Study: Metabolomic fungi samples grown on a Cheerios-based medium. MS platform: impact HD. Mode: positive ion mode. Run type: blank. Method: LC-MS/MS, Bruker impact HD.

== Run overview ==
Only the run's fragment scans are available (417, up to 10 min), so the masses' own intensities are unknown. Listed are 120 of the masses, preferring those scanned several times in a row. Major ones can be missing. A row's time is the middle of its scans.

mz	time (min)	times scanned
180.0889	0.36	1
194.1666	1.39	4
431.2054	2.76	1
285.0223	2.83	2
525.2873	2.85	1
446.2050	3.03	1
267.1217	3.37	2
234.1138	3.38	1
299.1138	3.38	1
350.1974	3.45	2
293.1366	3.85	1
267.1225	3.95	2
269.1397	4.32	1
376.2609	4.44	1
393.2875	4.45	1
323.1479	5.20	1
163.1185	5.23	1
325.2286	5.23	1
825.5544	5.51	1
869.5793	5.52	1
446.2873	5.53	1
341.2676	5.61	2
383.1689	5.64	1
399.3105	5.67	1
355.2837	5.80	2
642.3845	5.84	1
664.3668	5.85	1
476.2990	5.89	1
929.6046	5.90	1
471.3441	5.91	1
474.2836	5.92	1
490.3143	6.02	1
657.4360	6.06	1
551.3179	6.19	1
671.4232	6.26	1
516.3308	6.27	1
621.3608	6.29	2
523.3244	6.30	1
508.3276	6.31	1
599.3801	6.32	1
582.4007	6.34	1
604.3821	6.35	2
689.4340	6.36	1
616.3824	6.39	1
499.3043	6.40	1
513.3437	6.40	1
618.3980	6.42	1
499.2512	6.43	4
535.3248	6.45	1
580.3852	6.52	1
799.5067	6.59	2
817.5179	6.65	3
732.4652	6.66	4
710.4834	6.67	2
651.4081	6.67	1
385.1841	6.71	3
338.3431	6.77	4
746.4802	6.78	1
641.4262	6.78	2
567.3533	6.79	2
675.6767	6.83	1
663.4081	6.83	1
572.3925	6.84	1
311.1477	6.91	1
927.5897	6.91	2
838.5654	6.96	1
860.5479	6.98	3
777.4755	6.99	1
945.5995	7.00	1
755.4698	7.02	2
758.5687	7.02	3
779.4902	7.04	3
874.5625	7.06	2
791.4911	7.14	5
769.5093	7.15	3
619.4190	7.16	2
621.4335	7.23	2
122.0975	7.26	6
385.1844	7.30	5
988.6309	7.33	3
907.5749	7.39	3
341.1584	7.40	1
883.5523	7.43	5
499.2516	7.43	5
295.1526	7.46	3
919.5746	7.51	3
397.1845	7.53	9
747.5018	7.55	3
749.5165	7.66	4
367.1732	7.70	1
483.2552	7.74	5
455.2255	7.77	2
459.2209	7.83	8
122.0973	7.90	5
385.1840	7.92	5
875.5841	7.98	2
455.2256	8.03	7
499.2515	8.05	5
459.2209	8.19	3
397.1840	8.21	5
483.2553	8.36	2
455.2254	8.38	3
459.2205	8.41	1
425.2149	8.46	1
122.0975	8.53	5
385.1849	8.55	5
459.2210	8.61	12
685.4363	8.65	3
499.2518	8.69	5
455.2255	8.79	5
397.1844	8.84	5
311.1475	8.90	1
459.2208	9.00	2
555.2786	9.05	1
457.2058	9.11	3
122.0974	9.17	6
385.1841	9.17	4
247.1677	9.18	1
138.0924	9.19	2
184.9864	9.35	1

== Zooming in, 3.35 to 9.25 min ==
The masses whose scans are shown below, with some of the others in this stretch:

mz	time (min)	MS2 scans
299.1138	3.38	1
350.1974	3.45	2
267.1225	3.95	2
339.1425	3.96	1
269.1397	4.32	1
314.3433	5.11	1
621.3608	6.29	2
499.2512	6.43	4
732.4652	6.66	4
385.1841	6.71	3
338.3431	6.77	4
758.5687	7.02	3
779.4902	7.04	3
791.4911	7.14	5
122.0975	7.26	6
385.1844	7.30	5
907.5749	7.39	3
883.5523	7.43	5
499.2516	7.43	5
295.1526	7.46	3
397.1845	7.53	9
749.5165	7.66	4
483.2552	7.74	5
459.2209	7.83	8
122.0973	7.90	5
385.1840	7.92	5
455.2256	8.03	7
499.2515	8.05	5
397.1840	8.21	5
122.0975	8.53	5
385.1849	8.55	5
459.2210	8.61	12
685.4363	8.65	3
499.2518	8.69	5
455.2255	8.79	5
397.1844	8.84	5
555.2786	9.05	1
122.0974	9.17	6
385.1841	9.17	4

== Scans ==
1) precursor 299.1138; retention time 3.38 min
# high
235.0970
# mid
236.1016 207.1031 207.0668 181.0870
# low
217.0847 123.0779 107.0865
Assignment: Assigned ions: 235.0970 C13H15O4+, 181.0870 C10H13O3+, 107.0865 C8H11+. Tentative composition C14H19O7+.

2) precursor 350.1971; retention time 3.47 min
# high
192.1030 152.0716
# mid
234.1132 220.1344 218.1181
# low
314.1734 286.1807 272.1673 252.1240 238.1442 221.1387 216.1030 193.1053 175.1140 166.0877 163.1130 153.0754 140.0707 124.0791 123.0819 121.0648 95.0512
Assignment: Fragment formulas: 234.1132 C13H16NO3+, 220.1344 C13H18NO2+, 192.1030 C11H14NO2+. Ion C19H28NO5+, likely [M+H]+ of C19H27NO5; structure open.

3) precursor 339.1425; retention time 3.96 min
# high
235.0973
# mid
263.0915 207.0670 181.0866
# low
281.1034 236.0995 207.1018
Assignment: Tentative composition C17H23O7+. Another ion of the same compound would help confirm this.

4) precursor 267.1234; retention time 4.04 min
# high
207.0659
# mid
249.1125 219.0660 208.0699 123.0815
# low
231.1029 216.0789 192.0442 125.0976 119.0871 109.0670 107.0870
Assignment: Assigned product ions: 249.1125 C14H17O4+, 231.1029 C14H15O3+, 219.0660 C12H11O4+, 207.0659 C11H11O4+. Ion C14H19O5+, likely [M+H]+ of C14H18O5; structure open.

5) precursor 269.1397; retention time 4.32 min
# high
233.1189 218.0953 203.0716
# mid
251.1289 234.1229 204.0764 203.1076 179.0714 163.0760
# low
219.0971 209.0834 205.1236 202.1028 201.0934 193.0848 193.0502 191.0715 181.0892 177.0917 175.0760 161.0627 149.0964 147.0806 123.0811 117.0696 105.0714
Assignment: Mass differences fit H2O to 251.1289, 2 H2O to 233.1189. Small ions: 123.0811 C8H11O+, 117.0696 C9H9+.

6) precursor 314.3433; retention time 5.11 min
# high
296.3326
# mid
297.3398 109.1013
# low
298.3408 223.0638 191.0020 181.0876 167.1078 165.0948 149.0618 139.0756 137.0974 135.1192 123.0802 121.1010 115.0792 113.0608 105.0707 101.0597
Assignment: Peaks explained: 296.3326 C20H42N+, 109.1013 C8H13+. Tentative composition C20H44NO+.

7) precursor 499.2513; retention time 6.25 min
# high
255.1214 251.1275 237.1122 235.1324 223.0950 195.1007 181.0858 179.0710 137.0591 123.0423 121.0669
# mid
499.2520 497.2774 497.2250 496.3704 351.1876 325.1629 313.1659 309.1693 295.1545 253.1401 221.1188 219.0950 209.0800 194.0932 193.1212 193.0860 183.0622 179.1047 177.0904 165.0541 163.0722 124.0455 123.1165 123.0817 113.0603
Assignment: Small ions: 123.1165 C9H15+, 113.0603 C6H9O2+.

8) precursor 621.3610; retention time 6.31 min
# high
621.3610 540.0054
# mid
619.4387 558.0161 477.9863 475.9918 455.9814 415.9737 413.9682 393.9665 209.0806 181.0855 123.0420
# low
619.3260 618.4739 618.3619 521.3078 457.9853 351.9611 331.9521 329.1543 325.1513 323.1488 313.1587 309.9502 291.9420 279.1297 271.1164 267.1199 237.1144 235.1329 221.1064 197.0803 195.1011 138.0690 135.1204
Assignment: Tentative composition C34H53O10+. The call may need more than this one scan. Much of the strong signal is not assigned to this ion.

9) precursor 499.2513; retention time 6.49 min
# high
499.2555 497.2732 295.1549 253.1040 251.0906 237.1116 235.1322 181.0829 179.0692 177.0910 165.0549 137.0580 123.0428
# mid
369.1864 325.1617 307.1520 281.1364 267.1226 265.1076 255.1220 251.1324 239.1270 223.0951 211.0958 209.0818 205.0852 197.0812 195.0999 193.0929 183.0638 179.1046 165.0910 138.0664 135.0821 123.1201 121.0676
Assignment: Formula candidates: C23H40NaO10+, score 0.13.

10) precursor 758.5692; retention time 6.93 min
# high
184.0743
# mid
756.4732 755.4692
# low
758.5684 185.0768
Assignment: phosphatidylcholine; PC 34:2; C42H80NO8P; [M+H]+.

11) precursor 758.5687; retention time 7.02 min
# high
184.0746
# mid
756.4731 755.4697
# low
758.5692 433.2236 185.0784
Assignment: Fragments are those of a phosphatidylcholine. Mass fits PC 34:2, C42H80NO8P, as [M+H]+.

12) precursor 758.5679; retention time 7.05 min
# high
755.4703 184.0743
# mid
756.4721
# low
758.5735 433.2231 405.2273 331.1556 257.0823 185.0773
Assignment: PC 34:2, C42H80NO8P, [M+H]+; phosphatidylcholine by its class-specific fragments. Only the total of carbons and double bonds is known.

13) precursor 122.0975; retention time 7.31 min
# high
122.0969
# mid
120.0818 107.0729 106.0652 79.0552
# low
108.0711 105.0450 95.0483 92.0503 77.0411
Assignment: Ion C8H12N+, likely [M+H]+ of C8H11N; structure open. Likely class: Pyridines and derivatives.
Possible structures for C8H11N [M+H]+ (probability): 2,4,6-Trimethylpyridine, Cc1cc(C)nc(C)c1 (0.38); 2,3,6-trimethylpyridine, Cc1ccc(C)c(C)n1 (0.04); not listed (0.58)

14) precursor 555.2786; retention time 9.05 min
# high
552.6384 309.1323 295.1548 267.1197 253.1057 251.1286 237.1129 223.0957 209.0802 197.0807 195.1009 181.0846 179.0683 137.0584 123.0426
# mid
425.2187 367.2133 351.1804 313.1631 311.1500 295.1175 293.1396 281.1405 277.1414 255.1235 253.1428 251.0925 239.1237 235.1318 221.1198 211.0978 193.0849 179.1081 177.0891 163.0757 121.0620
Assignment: Formula candidates: C26H44NaO11+, score 0.13.

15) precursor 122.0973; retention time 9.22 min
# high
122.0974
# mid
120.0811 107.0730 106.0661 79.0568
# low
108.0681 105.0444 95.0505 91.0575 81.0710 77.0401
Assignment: Assigned product ions: 106.0661 C7H8N+, 81.0710 C6H9+. Ion C8H12N+, likely [M+H]+ of C8H11N; structure open. Likely class: Pyridines and derivatives.
Possible structures for C8H11N [M+H]+ (probability): 2,4,6-Trimethylpyridine, Cc1cc(C)nc(C)c1 (0.38); 2,3,6-trimethylpyridine, Cc1ccc(C)c(C)n1 (0.04); not listed (0.58)

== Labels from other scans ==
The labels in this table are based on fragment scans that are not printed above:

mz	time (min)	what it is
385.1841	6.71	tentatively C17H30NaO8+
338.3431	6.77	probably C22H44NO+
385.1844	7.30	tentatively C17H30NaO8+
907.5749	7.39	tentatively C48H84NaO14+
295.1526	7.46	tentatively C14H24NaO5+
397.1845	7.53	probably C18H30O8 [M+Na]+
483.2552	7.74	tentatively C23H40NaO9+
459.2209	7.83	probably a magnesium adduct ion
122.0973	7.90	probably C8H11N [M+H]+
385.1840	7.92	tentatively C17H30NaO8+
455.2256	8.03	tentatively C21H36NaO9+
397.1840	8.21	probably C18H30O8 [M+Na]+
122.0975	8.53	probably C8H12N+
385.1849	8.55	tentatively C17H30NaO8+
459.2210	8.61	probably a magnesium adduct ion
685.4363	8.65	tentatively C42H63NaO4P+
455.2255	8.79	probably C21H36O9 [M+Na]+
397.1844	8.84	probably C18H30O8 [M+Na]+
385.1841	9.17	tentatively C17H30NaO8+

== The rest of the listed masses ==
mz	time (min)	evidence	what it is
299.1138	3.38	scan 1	tentatively C14H19O7+
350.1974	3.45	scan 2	probably C19H27NO5 [M+H]+
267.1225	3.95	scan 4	probably C14H18O5 [M+H]+
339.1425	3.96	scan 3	tentatively C17H23O7+
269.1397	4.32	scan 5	unlabelled
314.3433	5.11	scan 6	tentatively C20H44NO+
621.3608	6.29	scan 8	tentatively C34H53O10+ (the spectrum may be mixed)
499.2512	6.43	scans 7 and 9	unlabelled
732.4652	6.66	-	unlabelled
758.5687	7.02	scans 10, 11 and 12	PC 34:2, C42H80NO8P [M+H]+
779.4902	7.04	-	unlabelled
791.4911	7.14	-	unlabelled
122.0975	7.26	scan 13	probably C8H11N [M+H]+
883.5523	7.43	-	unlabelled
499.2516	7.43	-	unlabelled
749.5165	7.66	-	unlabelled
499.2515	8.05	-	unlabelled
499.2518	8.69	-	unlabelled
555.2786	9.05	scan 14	unlabelled
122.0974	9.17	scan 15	probably C8H11N [M+H]+